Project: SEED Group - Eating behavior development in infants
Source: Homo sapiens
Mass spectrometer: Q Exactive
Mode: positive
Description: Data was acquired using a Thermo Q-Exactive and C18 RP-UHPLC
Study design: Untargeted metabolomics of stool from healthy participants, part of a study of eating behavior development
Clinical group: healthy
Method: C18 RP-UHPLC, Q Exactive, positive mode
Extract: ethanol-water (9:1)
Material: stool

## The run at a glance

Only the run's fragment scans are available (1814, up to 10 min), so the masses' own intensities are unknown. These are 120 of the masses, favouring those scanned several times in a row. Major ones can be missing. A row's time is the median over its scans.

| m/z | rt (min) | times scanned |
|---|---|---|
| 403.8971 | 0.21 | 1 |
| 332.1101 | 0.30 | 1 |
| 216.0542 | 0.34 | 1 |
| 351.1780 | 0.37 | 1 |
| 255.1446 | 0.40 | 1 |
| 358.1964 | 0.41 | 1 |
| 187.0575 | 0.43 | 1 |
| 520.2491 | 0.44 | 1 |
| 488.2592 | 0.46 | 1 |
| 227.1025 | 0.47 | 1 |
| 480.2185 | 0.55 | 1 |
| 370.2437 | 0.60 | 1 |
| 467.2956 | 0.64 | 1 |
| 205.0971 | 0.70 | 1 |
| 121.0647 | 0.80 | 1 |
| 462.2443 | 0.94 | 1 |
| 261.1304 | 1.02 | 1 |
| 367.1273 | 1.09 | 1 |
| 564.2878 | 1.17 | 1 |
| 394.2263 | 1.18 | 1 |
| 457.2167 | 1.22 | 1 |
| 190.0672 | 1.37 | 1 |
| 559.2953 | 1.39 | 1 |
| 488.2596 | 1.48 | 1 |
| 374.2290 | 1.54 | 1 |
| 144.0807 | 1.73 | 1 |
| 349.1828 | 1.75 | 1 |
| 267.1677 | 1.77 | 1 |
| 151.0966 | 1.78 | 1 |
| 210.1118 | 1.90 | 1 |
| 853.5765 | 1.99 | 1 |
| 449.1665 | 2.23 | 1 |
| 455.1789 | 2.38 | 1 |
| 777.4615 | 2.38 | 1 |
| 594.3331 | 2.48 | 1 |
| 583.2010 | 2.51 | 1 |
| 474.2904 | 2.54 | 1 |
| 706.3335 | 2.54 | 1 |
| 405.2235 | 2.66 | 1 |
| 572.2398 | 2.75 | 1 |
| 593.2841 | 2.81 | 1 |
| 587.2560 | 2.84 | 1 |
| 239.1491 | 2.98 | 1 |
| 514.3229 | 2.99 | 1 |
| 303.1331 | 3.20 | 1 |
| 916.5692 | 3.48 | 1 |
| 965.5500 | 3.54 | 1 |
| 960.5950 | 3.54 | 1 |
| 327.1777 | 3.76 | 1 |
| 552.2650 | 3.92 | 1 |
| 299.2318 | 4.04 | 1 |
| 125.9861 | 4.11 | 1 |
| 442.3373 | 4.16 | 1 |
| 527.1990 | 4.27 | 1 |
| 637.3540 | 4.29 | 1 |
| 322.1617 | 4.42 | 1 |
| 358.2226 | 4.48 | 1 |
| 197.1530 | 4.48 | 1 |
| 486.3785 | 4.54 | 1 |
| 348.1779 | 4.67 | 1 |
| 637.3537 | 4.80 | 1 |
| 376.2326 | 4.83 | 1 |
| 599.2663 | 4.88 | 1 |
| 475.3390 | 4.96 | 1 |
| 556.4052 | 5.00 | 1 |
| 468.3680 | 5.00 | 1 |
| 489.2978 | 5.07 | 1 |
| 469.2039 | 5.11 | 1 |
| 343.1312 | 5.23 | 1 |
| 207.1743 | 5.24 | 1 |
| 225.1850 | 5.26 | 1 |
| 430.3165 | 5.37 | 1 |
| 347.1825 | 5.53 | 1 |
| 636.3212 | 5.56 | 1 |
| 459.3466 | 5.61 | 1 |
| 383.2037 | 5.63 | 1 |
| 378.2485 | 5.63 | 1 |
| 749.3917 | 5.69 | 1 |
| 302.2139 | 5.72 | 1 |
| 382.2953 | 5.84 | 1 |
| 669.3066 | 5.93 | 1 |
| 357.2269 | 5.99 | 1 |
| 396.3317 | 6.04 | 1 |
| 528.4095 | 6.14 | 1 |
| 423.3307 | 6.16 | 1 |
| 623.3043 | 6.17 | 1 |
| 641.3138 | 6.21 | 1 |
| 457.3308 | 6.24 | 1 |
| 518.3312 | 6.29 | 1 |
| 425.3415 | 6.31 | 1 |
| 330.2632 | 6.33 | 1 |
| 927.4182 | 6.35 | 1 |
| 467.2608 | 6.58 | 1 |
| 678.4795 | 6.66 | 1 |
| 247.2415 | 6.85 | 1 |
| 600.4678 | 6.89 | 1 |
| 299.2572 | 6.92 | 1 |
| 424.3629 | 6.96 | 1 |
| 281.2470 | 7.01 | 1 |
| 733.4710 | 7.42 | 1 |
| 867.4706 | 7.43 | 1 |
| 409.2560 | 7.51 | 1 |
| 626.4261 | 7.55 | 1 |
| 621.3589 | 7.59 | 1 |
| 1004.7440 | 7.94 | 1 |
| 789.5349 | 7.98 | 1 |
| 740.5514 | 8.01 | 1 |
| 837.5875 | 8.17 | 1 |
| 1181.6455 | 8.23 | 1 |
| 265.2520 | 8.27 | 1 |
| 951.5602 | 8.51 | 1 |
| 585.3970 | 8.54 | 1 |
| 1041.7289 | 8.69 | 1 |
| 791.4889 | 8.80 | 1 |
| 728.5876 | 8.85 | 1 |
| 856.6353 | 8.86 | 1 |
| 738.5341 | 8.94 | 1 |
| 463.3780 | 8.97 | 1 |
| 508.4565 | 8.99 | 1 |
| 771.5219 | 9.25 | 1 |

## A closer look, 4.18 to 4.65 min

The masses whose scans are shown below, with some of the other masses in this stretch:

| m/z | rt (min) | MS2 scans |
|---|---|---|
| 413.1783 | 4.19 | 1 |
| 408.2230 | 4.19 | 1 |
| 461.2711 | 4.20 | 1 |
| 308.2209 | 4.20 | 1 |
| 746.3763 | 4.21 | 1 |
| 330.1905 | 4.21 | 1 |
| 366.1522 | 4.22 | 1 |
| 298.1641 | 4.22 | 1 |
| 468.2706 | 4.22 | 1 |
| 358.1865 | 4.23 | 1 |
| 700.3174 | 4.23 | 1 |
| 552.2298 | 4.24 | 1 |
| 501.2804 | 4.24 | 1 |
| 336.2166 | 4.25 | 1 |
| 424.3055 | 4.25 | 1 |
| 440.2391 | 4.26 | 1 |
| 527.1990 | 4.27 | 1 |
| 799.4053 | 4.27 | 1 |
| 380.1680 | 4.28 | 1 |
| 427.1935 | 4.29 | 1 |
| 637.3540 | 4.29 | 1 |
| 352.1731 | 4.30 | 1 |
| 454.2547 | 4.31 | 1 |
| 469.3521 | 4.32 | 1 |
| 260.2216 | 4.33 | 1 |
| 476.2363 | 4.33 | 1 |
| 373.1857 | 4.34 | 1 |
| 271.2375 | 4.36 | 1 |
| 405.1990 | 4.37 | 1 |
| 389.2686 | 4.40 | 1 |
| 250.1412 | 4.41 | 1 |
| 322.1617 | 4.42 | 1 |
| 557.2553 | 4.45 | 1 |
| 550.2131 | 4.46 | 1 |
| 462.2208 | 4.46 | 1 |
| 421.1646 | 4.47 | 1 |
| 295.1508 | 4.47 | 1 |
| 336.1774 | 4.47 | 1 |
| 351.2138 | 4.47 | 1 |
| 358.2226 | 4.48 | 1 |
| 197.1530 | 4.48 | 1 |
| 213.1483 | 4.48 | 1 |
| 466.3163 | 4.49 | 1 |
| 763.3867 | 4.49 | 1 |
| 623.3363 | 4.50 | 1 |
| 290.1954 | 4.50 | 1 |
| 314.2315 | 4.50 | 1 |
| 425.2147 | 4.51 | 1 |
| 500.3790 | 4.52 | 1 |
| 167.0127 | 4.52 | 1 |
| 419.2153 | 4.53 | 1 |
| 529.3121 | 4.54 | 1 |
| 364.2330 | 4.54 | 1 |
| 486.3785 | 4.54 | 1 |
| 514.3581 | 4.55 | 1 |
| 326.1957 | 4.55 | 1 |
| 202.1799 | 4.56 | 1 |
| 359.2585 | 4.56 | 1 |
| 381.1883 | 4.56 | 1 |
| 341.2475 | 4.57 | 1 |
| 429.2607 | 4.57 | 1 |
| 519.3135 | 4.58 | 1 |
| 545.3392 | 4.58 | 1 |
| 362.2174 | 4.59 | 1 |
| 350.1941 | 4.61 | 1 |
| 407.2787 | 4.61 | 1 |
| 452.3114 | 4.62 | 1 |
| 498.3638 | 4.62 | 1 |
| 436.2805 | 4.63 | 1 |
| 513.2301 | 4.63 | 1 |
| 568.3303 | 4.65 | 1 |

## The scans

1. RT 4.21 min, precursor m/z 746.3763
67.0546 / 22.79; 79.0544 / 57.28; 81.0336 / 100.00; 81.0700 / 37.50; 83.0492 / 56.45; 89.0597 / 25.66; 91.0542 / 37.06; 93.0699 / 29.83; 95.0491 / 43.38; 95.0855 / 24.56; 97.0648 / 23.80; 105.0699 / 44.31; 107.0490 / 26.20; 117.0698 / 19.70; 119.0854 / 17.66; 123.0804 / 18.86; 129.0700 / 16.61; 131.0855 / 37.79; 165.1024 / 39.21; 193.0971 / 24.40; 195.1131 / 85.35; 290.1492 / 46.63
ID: Fragments with one fitting formula: 165.1024 C9H13N2O+, 131.0855 C10H11+, 129.0700 C10H9+, 123.0804 C8H11O+, 119.0854 C9H11+, 117.0698 C9H9+, 105.0699 C8H9+, 97.0648 C6H9O+, 95.0855 C7H11+, 95.0491 C6H7O+, 93.0699 C7H9+, 91.0542 C7H7+, 89.0597 C4H9O2+, 83.0492 C5H7O+, 81.0700 C6H9+, 81.0336 C5H5O+, 79.0544 C6H7+, 67.0546 C5H7+. Formula: undetermined. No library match.

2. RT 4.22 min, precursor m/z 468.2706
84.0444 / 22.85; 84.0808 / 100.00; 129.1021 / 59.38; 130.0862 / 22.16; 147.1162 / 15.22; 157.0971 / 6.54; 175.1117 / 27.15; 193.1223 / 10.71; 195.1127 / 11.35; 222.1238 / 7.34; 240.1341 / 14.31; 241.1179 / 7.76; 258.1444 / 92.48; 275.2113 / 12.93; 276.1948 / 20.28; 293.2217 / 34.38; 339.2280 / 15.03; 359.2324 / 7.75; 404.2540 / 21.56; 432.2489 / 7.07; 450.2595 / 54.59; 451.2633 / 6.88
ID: Ion formula probably C26H39NNaO5+. Another ion of the same compound would help confirm this. Estimated probability 0.65.
Fragment ions: m/z 84.0444 C4H6NO+; m/z 84.0808 C5H10N+; m/z 130.0862 C6H12NO2+; m/z 147.1162 C11H15+; m/z 175.1117 C12H15O+; m/z 193.1223 C12H17O2+; m/z 276.1948 C17H26NO2+; m/z 339.2280 C21H32NaO2+; m/z 404.2540 C25H35NNaO2+ loss of CH2O2 + H2O; m/z 450.2595 C26H37NNaO4+ loss of H2O

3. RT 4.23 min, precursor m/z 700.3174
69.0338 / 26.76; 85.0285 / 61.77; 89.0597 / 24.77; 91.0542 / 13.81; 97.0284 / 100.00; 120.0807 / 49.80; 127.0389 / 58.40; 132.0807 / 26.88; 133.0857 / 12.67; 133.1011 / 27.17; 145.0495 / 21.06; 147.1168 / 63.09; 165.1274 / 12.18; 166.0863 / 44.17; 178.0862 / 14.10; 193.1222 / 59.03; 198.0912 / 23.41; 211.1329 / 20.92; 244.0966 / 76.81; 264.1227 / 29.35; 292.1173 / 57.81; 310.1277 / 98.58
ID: Likely formula C33H49NO15 ([M+H]+, ion C33H50NO15+). Estimated probability 0.76.
Fragment ions: m/z 69.0338 C4H5O+; m/z 85.0285 C4H5O2+; m/z 89.0597 C4H9O2+; m/z 91.0542 C7H7+; m/z 97.0284 C5H5O2+; m/z 120.0807 C8H10N+; m/z 127.0389 C6H7O3+; m/z 132.0807 C9H10N+; m/z 145.0495 C6H9O4+; m/z 147.1168 C11H15+; m/z 165.1274 C11H17O+; m/z 166.0863 C9H12NO2+; m/z 178.0862 C10H12NO2+; m/z 193.1222 C12H17O2+; m/z 198.0912 C13H12NO+; m/z 211.1329 C12H19O3+; m/z 244.0966 C14H14NO3+; m/z 264.1227 C14H18NO4+; m/z 292.1173 C15H18NO5+; m/z 310.1277 C15H20NO6+

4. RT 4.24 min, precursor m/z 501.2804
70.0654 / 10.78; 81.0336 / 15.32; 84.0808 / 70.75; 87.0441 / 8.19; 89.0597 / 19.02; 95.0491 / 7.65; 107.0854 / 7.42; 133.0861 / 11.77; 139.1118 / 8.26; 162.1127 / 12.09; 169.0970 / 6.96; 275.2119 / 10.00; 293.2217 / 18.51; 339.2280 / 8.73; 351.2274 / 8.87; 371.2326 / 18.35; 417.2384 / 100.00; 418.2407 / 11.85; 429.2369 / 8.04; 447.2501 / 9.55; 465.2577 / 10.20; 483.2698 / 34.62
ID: Ion formula probably C24H41N2O9+. Estimated probability 0.63.
Fragment ions: m/z 70.0654 C4H8N+; m/z 81.0336 C5H5O+; m/z 84.0808 C5H10N+; m/z 87.0441 C4H7O2+; m/z 89.0597 C4H9O2+; m/z 95.0491 C6H7O+; m/z 107.0854 C8H11+; m/z 139.1118 C9H15O+; m/z 162.1127 C7H16NO3+; m/z 169.0970 C8H13N2O2+; m/z 275.2119 C17H27N2O+; m/z 293.2217 C17H29N2O2+; m/z 339.2280 C18H31N2O4+; m/z 351.2274 C19H31N2O4+; m/z 371.2326 C22H31N2O3+; m/z 417.2384 C23H33N2O5+; m/z 429.2369 C24H33N2O5+; m/z 447.2501 C24H35N2O6+ loss of 3 H2O; m/z 465.2577 C24H37N2O7+ loss of 2 H2O; m/z 483.2698 C24H39N2O8+ loss of H2O

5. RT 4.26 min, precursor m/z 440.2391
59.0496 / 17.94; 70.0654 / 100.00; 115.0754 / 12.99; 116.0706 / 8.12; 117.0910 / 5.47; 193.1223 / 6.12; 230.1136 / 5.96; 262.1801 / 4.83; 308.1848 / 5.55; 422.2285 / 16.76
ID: Ion formula probably C21H34N3O7+. Estimated probability 0.86.
Fragment ions: m/z 59.0496 C3H7O+; m/z 70.0654 C4H8N+; m/z 115.0754 C6H11O2+; m/z 116.0706 C5H10NO2+; m/z 117.0910 C6H13O2+; m/z 193.1223 C12H17O2+; m/z 230.1136 C9H16N3O4+; m/z 262.1801 C16H24NO2+; m/z 308.1848 C17H26NO4+; m/z 422.2285 C21H32N3O6+ loss of H2O

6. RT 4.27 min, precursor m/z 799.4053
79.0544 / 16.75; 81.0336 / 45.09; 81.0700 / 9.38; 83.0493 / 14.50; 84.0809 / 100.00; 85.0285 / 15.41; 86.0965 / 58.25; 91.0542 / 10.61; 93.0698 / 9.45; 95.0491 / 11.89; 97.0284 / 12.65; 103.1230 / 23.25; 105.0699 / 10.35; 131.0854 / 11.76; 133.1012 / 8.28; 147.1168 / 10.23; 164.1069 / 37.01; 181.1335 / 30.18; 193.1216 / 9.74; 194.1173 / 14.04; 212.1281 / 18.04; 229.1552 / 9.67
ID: Fragments with one fitting formula: 164.1069 C10H14NO+, 147.1168 C11H15+, 131.0854 C10H11+, 105.0699 C8H9+, 103.1230 C5H15N2+, 97.0284 C5H5O2+, 95.0491 C6H7O+, 93.0698 C7H9+, 91.0542 C7H7+, 86.0965 C5H12N+, 85.0285 C4H5O2+, 84.0809 C5H10N+, 83.0493 C5H7O+, 81.0700 C6H9+, 81.0336 C5H5O+, 79.0544 C6H7+. Formula: undetermined. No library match.

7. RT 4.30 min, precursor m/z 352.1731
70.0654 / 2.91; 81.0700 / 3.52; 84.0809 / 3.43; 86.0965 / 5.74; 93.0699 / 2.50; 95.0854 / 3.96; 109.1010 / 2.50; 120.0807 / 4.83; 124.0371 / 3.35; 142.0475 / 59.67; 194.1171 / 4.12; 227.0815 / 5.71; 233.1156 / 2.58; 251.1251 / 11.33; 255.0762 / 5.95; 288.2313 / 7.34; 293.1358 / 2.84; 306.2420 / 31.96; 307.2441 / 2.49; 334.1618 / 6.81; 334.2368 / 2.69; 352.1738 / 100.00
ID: Ion formula probably C16H27NNaO6+. Estimated probability 0.84.
Fragment ions: m/z 70.0654 C4H8N+; m/z 81.0700 C6H9+; m/z 84.0809 C5H10N+; m/z 86.0965 C5H12N+; m/z 93.0699 C7H9+; m/z 95.0854 C7H11+; m/z 109.1010 C8H13+; m/z 120.0807 C8H10N+; m/z 124.0371 C4H7NNaO2+; m/z 142.0475 C4H9NNaO3+; m/z 194.1171 C11H16NO2+; m/z 233.1156 C12H18NaO3+; m/z 251.1251 C12H20NaO4+; m/z 293.1358 C14H22NaO5+ loss of C2H5NO; m/z 334.1618 C16H25NNaO5+ loss of H2O; m/z 352.1738 C16H27NNaO6+ precursor

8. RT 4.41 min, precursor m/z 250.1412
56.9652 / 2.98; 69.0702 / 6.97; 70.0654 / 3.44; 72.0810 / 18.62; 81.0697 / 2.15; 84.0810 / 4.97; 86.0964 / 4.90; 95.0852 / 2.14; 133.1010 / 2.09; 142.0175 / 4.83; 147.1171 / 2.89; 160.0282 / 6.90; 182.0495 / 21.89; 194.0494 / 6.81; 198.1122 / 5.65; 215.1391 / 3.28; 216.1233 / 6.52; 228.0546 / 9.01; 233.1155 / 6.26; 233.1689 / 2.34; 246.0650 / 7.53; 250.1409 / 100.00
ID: Composition C12H21NNaO3+; not identified further. Another ion of the same compound would help confirm this.

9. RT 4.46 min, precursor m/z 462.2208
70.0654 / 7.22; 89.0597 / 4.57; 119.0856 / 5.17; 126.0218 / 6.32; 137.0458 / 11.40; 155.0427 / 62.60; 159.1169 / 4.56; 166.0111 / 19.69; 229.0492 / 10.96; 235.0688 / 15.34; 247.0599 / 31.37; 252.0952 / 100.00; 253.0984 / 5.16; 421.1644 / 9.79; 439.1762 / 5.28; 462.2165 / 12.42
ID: Fragments with one fitting formula: 137.0458 C5H5N4O+, 119.0856 C9H11+, 70.0654 C4H8N+. Formula: undetermined. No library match.

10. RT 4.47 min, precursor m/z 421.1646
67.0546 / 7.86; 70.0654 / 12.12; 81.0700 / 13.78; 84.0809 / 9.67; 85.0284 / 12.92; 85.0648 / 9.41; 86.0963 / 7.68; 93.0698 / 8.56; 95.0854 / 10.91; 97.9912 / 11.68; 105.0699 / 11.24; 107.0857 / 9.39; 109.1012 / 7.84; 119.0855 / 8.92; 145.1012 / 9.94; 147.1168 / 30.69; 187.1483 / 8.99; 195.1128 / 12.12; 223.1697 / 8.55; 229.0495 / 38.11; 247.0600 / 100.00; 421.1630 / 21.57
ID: Fragments with one fitting formula: 147.1168 C11H15+, 145.1012 C11H13+, 119.0855 C9H11+, 109.1012 C8H13+, 107.0857 C8H11+, 105.0699 C8H9+, 95.0854 C7H11+, 93.0698 C7H9+, 86.0963 C5H12N+, 85.0648 C5H9O+, 85.0284 C4H5O2+, 84.0809 C5H10N+, 81.0700 C6H9+, 70.0654 C4H8N+, 67.0546 C5H7+. Ranked ion formulas (unconfirmed): C17H29N2O8S+ 0.12. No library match.

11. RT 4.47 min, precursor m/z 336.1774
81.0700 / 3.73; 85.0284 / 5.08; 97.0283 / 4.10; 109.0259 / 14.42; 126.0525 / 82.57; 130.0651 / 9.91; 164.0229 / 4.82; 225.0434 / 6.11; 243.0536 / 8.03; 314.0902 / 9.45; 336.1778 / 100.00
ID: Likely formula C16H27NO5 ([M+Na]+, ion C16H27NNaO5+). Another ion of the same compound would help confirm this. Estimated probability 0.78.
Fragment ions: m/z 81.0700 C6H9+; m/z 85.0284 C4H5O2+; m/z 97.0283 C5H5O2+; m/z 109.0259 C4H6NaO2+; m/z 126.0525 C4H9NNaO2+; m/z 130.0651 C9H8N+; m/z 336.1778 C16H27NNaO5+ precursor

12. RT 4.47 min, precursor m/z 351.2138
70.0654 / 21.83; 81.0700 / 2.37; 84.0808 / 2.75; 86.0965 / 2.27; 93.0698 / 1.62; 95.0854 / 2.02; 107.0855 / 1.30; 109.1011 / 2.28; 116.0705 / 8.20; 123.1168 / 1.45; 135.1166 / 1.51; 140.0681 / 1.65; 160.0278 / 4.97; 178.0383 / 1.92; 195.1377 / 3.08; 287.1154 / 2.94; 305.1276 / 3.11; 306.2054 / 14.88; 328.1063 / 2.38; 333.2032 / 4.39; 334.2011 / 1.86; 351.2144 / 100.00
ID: Neutral losses: H2O to 333.2032. Fragments with one fitting formula: 135.1166 C10H15+, 123.1168 C9H15+, 116.0705 C5H10NO2+, 109.1011 C8H13+, 107.0855 C8H11+, 95.0854 C7H11+, 93.0698 C7H9+, 86.0965 C5H12N+, 84.0808 C5H10N+, 81.0700 C6H9+, 70.0654 C4H8N+. Formula: undetermined. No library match.

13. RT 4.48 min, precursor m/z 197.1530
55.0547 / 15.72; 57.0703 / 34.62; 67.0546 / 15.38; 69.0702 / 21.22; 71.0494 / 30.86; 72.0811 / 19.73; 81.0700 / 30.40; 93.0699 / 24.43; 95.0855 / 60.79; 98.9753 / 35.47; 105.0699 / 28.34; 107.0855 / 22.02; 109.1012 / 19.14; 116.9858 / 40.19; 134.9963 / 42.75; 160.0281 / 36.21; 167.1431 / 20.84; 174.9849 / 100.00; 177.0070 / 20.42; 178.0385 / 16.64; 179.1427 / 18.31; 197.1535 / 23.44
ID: Neutral losses: H2O to 179.1427, CH2O to 167.1431. Fragments with one fitting formula: 167.1431 C11H19O+, 109.1012 C8H13+, 107.0855 C8H11+, 95.0855 C7H11+, 93.0699 C7H9+, 81.0700 C6H9+, 71.0494 C4H7O+, 69.0702 C5H9+, 67.0546 C5H7+, 57.0703 C4H9+, 55.0547 C4H7+. Formula: undetermined. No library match.

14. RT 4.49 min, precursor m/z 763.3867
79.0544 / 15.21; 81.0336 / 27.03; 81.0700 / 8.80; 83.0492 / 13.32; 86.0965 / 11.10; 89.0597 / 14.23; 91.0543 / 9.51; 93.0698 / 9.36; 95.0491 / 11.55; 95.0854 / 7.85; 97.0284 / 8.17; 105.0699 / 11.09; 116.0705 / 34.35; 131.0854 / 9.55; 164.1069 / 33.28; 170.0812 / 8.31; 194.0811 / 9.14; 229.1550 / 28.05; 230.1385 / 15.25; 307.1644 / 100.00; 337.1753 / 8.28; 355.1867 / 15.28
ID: Fragments with one fitting formula: 170.0812 C8H12NO3+, 164.1069 C10H14NO+, 131.0854 C10H11+, 116.0705 C5H10NO2+, 105.0699 C8H9+, 97.0284 C5H5O2+, 95.0854 C7H11+, 95.0491 C6H7O+, 93.0698 C7H9+, 91.0543 C7H7+, 89.0597 C4H9O2+, 86.0965 C5H12N+, 83.0492 C5H7O+, 81.0700 C6H9+, 81.0336 C5H5O+, 79.0544 C6H7+. Formula: undetermined. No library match.

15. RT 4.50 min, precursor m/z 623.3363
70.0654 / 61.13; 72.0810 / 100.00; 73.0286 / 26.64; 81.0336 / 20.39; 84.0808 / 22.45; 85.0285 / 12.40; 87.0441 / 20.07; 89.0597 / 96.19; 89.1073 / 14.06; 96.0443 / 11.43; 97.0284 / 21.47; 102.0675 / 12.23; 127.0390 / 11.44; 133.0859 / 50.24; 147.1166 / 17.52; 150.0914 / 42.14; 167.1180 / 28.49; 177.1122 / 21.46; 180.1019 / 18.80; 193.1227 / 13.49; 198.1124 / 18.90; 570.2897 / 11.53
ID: Fragments with one fitting formula: 167.1180 C9H15N2O+, 150.0914 C9H12NO+, 147.1166 C11H15+, 127.0390 C6H7O3+, 97.0284 C5H5O2+, 89.1073 C4H13N2+, 89.0597 C4H9O2+, 87.0441 C4H7O2+, 85.0285 C4H5O2+, 84.0808 C5H10N+, 81.0336 C5H5O+, 73.0286 C3H5O2+, 72.0810 C4H10N+, 70.0654 C4H8N+. Ranked ion formulas (unconfirmed): C28H51N2O13+ 0.28. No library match.

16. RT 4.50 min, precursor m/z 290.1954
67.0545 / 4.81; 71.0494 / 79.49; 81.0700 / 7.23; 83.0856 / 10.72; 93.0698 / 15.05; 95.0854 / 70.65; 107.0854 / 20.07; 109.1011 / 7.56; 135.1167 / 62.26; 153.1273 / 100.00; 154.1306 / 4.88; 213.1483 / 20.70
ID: Likely formula C14H24O5 ([M+NH4]+, ion C14H28NO5+). Estimated probability 0.83.
Fragment ions: m/z 67.0545 C5H7+; m/z 71.0494 C4H7O+; m/z 81.0700 C6H9+; m/z 83.0856 C6H11+; m/z 93.0698 C7H9+; m/z 95.0854 C7H11+; m/z 107.0854 C8H11+; m/z 109.1011 C8H13+; m/z 135.1167 C10H15+; m/z 153.1273 C10H17O+; m/z 213.1483 C12H21O3+ loss of C2H7NO2

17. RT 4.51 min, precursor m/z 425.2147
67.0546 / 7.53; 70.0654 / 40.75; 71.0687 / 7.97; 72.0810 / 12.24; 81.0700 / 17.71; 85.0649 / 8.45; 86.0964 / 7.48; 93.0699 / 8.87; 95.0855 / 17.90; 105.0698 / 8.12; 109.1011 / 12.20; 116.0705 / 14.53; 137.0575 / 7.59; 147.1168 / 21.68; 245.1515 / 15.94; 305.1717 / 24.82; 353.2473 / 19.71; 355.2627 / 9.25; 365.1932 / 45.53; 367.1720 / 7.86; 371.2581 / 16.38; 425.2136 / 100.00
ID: Neutral losses: C2H4O2 to 365.1932, C6H12O6 to 245.1515. Fragments with one fitting formula: 147.1168 C11H15+, 116.0705 C5H10NO2+, 109.1011 C8H13+, 105.0698 C8H9+, 95.0855 C7H11+, 93.0699 C7H9+, 86.0964 C5H12N+, 85.0649 C5H9O+, 81.0700 C6H9+, 72.0810 C4H10N+, 70.0654 C4H8N+, 67.0546 C5H7+. Formula: undetermined. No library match.

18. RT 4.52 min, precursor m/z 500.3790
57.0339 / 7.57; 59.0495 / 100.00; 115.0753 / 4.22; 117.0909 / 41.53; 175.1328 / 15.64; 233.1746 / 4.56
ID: Likely PPG (8), CC(O)COC(C)COC(C)COC(C)COC(C)COC(C)COC(C)COC(C)CO (C24H50O9, [M+NH4]+). Estimated probability 0.72. Class: Organooxygen compounds.
Fragment ions: m/z 57.0339 C3H5O+; m/z 59.0495 C3H7O+; m/z 115.0753 C6H11O2+; m/z 117.0909 C6H13O2+; m/z 175.1328 C9H19O3+; m/z 233.1746 C12H25O4+
Ranked candidates for C24H50O9 [M+NH4]+: PPG (8), CC(O)COC(C)COC(C)COC(C)COC(C)COC(C)COC(C)COC(C)CO: 0.72; CC(O)COC(C)COC(C)COC(C)COCC(C)OCC(C)OCC(C)OCC(C)O: 0.06; not listed: 0.22

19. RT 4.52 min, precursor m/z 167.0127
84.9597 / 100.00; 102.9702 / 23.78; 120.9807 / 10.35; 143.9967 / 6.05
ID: Likely inorganic or metal-containing ion. Estimated probability 0.80.

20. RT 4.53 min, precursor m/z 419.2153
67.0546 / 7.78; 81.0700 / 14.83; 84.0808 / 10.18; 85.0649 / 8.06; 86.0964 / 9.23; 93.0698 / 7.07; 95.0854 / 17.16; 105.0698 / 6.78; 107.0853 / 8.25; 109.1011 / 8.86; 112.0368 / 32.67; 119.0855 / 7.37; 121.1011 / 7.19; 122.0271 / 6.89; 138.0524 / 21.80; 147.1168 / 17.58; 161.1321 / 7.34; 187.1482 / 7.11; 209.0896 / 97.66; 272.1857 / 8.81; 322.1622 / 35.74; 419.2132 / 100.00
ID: Fragments with one fitting formula: 161.1321 C12H17+, 147.1168 C11H15+, 121.1011 C9H13+, 119.0855 C9H11+, 109.1011 C8H13+, 107.0853 C8H11+, 105.0698 C8H9+, 95.0854 C7H11+, 93.0698 C7H9+, 86.0964 C5H12N+, 85.0649 C5H9O+, 84.0808 C5H10N+, 81.0700 C6H9+, 67.0546 C5H7+. Formula: undetermined. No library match.

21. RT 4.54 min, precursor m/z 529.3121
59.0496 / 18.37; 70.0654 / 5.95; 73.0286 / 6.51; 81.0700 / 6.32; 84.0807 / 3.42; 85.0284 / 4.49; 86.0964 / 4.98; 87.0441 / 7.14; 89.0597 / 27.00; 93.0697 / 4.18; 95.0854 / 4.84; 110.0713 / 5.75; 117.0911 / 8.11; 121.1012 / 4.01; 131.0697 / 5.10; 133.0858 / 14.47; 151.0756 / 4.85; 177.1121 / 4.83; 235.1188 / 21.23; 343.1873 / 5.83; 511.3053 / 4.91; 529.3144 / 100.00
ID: Fragments with one fitting formula: 121.1012 C9H13+, 117.0911 C6H13O2+, 110.0713 C5H8N3+, 95.0854 C7H11+, 93.0697 C7H9+, 89.0597 C4H9O2+, 87.0441 C4H7O2+, 86.0964 C5H12N+, 85.0284 C4H5O2+, 84.0807 C5H10N+, 81.0700 C6H9+, 73.0286 C3H5O2+, 70.0654 C4H8N+, 59.0496 C3H7O+. Formula: undetermined. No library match.

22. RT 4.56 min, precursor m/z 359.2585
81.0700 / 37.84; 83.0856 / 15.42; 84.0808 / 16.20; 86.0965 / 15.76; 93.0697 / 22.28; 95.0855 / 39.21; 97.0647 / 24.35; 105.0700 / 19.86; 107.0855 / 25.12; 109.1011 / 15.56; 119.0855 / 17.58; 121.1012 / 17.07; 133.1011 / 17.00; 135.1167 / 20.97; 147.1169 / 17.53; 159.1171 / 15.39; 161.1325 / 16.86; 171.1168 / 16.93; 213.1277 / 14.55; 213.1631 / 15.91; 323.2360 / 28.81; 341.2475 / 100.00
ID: Neutral losses: H2O to 341.2475. Fragments with one fitting formula: 171.1168 C13H15+, 161.1325 C12H17+, 159.1171 C12H15+, 147.1169 C11H15+, 135.1167 C10H15+, 121.1012 C9H13+, 119.0855 C9H11+, 109.1011 C8H13+, 107.0855 C8H11+, 105.0700 C8H9+, 97.0647 C6H9O+, 95.0855 C7H11+, 93.0697 C7H9+, 86.0965 C5H12N+, 84.0808 C5H10N+, 83.0856 C6H11+, 81.0700 C6H9+. Formula: undetermined. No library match.

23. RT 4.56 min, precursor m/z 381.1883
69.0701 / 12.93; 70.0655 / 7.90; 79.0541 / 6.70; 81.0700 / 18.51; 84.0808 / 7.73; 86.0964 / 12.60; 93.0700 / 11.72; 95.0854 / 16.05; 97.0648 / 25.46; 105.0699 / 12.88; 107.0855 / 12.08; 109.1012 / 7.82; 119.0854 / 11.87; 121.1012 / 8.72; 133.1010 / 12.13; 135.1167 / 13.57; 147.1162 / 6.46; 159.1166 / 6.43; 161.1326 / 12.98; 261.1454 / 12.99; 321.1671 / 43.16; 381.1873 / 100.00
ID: Neutral losses: C2H4O2 to 321.1671. Fragments with one fitting formula: 161.1326 C12H17+, 159.1166 C12H15+, 147.1162 C11H15+, 135.1167 C10H15+, 121.1012 C9H13+, 119.0854 C9H11+, 109.1012 C8H13+, 107.0855 C8H11+, 105.0699 C8H9+, 97.0648 C6H9O+, 95.0854 C7H11+, 93.0700 C7H9+, 86.0964 C5H12N+, 84.0808 C5H10N+, 81.0700 C6H9+, 79.0541 C6H7+, 70.0655 C4H8N+, 69.0701 C5H9+. Formula: undetermined. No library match.

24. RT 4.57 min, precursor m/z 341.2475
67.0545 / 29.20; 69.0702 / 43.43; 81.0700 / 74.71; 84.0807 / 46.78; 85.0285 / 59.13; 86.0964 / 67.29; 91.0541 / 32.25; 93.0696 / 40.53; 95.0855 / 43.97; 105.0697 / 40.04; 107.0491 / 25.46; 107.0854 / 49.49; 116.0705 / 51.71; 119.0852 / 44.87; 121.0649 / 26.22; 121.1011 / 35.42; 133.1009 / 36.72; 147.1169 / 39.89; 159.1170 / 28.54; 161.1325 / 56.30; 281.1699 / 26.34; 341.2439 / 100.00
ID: Fragments with one fitting formula: 161.1325 C12H17+, 159.1170 C12H15+, 147.1169 C11H15+, 121.1011 C9H13+, 121.0649 C8H9O+, 119.0852 C9H11+, 116.0705 C5H10NO2+, 107.0854 C8H11+, 107.0491 C7H7O+, 105.0697 C8H9+, 95.0855 C7H11+, 93.0696 C7H9+, 91.0541 C7H7+, 86.0964 C5H12N+, 85.0285 C4H5O2+, 84.0807 C5H10N+, 81.0700 C6H9+, 69.0702 C5H9+, 67.0545 C5H7+. Formula: undetermined. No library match.

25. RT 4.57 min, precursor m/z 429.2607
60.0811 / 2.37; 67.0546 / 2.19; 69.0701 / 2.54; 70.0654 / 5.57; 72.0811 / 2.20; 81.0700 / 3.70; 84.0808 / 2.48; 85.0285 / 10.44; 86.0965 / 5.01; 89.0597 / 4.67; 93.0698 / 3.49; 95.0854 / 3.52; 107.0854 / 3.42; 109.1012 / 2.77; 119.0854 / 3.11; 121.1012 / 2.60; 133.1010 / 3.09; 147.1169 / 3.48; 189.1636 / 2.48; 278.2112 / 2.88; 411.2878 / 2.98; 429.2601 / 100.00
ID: Fragments with one fitting formula: 147.1169 C11H15+, 121.1012 C9H13+, 119.0854 C9H11+, 109.1012 C8H13+, 107.0854 C8H11+, 95.0854 C7H11+, 93.0698 C7H9+, 89.0597 C4H9O2+, 86.0965 C5H12N+, 85.0285 C4H5O2+, 84.0808 C5H10N+, 81.0700 C6H9+, 72.0811 C4H10N+, 70.0654 C4H8N+, 69.0701 C5H9+, 67.0546 C5H7+, 60.0811 C3H10N+. Formula: undetermined. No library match.

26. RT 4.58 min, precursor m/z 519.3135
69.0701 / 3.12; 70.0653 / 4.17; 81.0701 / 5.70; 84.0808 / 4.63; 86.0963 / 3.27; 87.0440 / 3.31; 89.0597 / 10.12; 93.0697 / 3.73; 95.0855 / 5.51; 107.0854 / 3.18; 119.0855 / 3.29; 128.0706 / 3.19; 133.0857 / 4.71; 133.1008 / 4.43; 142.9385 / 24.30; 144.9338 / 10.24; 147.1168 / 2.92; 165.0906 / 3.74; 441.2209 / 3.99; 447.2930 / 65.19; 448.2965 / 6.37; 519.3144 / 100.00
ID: Likely formula C24H48O10 ([M+Na]+, ion C24H48NaO10+). A better scan would help confirm this. Estimated probability 0.87.
Fragment ions: m/z 69.0701 C5H9+; m/z 81.0701 C6H9+; m/z 87.0440 C4H7O2+; m/z 89.0597 C4H9O2+; m/z 93.0697 C7H9+; m/z 95.0855 C7H11+; m/z 107.0854 C8H11+; m/z 119.0855 C9H11+; m/z 147.1168 C11H15+; m/z 165.0906 C10H13O2+; m/z 519.3144 C24H48NaO10+ precursor
Ranked candidates for C24H48O10 [M+Na]+: CCCCCCCOCCOCCOCCOCCOCCOCCOCCOCCC(=O)O: 0.22; CCCCCCCCCCCC(=O)OCC(O)COCC(O)COCC(O)COCC(O)CO: 0.04; CCCCCCC(OCC(O)CO)C(O)C(O)C(CCCCCCCC(=O)O)OCC(O)CO: 0.03; not listed: 0.71

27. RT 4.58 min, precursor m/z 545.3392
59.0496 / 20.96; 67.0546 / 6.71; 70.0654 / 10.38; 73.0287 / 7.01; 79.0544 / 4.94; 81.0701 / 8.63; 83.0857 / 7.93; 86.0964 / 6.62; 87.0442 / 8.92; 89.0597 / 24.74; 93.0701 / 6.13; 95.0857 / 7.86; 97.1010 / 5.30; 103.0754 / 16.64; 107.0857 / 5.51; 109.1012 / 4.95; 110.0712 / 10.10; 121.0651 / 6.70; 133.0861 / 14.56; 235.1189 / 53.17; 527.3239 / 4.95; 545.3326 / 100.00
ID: Fragments with one fitting formula: 121.0651 C8H9O+, 110.0712 C5H8N3+, 109.1012 C8H13+, 107.0857 C8H11+, 103.0754 C5H11O2+, 97.1010 C7H13+, 95.0857 C7H11+, 93.0701 C7H9+, 89.0597 C4H9O2+, 87.0442 C4H7O2+, 86.0964 C5H12N+, 83.0857 C6H11+, 81.0701 C6H9+, 79.0544 C6H7+, 73.0287 C3H5O2+, 70.0654 C4H8N+, 67.0546 C5H7+, 59.0496 C3H7O+. Formula: undetermined. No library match.

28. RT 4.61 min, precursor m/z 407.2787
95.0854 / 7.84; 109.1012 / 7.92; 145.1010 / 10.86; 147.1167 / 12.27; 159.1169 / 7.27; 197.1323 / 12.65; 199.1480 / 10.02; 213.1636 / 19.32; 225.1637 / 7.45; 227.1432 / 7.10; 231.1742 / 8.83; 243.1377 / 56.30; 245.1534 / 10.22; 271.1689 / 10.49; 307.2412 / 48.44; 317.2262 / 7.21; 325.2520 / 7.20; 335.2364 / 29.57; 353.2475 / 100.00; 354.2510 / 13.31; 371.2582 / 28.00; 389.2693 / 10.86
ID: Level 2: 3-alpha-7-beta-12-keto | C24H38O5 | [M+H]+ | CC(CCC(=O)O)C1CCC2C3C(O)CC4CC(O)CCC4(C)C3CC(=O)C12C. Belongs to Steroids and steroid derivatives.
Fragment ions: m/z 95.0854 C7H11+; m/z 109.1012 C8H13+; m/z 145.1010 C11H13+; m/z 147.1167 C11H15+; m/z 159.1169 C12H15+; m/z 197.1323 C15H17+; m/z 199.1480 C15H19+; m/z 213.1636 C16H21+; m/z 231.1742 C16H23O+; m/z 245.1534 C16H21O2+; m/z 307.2412 C23H31+; m/z 317.2262 C24H29+; m/z 325.2520 C23H33O+; m/z 335.2364 C24H31O+; m/z 353.2475 C24H33O2+ loss of 3 H2O; m/z 371.2582 C24H35O3+ loss of 2 H2O; m/z 389.2693 C24H37O4+ loss of H2O

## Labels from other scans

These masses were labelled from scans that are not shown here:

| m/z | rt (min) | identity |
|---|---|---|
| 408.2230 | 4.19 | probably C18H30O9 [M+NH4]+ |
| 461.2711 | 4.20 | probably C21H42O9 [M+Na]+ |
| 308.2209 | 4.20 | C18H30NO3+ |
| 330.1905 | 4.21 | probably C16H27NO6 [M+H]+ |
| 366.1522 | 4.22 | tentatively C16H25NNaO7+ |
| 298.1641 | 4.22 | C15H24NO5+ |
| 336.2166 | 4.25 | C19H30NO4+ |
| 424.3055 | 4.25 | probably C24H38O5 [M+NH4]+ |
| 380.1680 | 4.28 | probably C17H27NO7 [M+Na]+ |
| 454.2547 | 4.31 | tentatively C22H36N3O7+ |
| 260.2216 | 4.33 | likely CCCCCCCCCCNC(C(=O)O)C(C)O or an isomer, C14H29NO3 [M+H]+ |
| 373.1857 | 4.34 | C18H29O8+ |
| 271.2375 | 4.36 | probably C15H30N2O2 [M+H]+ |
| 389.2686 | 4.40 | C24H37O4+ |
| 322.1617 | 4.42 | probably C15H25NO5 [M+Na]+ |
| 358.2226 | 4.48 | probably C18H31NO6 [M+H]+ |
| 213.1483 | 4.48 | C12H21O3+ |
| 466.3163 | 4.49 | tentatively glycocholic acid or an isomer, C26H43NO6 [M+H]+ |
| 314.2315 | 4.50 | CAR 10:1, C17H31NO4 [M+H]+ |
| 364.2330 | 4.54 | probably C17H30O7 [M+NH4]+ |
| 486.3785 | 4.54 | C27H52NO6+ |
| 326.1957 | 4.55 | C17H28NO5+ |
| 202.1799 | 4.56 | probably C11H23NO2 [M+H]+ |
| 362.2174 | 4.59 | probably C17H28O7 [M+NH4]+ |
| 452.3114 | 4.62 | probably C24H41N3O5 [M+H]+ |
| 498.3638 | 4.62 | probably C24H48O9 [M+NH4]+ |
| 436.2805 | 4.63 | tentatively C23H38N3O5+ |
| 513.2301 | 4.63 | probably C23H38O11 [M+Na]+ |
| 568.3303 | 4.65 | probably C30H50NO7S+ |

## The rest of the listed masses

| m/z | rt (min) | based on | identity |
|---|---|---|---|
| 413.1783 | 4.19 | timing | probably [M+Na]+ of the molecule that gives 408.2230 (C18H30O9) |
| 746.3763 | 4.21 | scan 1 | unlabelled |
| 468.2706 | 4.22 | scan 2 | tentatively C26H39NNaO5+ |
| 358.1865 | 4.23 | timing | probably [M+H]+ of the molecule that gives 380.1680 (C17H27NO7) |
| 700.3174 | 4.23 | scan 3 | probably C33H49NO15 [M+H]+ |
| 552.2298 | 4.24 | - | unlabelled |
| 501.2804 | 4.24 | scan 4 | tentatively C24H41N2O9+ |
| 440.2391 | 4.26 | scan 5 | tentatively C21H34N3O7+ |
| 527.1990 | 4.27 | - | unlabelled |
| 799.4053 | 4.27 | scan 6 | unlabelled |
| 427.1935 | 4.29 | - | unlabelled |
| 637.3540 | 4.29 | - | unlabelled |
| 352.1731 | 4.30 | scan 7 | tentatively C16H27NNaO6+ |
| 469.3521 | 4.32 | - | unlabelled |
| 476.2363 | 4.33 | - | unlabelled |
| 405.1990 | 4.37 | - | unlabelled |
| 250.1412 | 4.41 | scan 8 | probably C12H21NNaO3+ |
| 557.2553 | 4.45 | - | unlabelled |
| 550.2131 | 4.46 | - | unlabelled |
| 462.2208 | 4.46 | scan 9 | unlabelled |
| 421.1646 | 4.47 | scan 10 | unlabelled |
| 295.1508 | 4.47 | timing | probably [M+Na]+ of the molecule that gives 290.1954 (C14H24O5) |
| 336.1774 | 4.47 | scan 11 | probably C16H27NO5 [M+Na]+ |
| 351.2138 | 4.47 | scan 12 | unlabelled |
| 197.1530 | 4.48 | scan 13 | unlabelled |
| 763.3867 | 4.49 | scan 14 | unlabelled |
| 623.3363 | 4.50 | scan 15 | unlabelled |
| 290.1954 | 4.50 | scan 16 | probably C14H24O5 [M+NH4]+ |
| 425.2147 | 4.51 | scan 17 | unlabelled |
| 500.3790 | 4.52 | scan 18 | likely PPG (8), C24H50O9 [M+NH4]+, usually a lab contaminant |
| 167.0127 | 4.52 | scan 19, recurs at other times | probably an inorganic or metal-containing ion (perhaps background, or a peak's tail) |
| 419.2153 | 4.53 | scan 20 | unlabelled |
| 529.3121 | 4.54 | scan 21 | unlabelled |
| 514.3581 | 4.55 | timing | probably [M+NH4]+ of the molecule that gives 519.3135 (C24H48O10) |
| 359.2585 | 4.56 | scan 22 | unlabelled |
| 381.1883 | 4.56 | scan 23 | unlabelled |
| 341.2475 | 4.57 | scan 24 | unlabelled |
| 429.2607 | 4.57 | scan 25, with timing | probably [M+Na]+ of the molecule that gives 407.2787 (putatively 3-alpha-7-beta-12-keto) |
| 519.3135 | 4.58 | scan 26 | probably C24H48O10 [M+Na]+ |
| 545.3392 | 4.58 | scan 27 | unlabelled |
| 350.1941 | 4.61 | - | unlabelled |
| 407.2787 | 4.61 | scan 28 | putatively 3-alpha-7-beta-12-keto, C24H38O5 [M+H]+ |

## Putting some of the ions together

- At 4.19 min, 2 masses probably come from one molecule, C18H30O9: 408.2230 [M+NH4]+ and 413.1783 [M+Na]+.
- At 4.28 min, 2 masses probably come from one molecule, C17H27NO7: 380.1680 [M+Na]+ and 358.1865 [M+H]+.
- At 4.50 min, 2 masses probably come from one molecule, C14H24O5: 290.1954 [M+NH4]+ and 295.1508 [M+Na]+.
- At 4.58 min, 2 masses probably come from one molecule, C24H48O10: 519.3135 [M+Na]+ and 514.3581 [M+NH4]+.
- At 4.61 min, 2 masses probably come from one molecule, putatively 3-alpha-7-beta-12-keto (C24H38O5): 407.2787 [M+H]+ and 429.2607 [M+Na]+.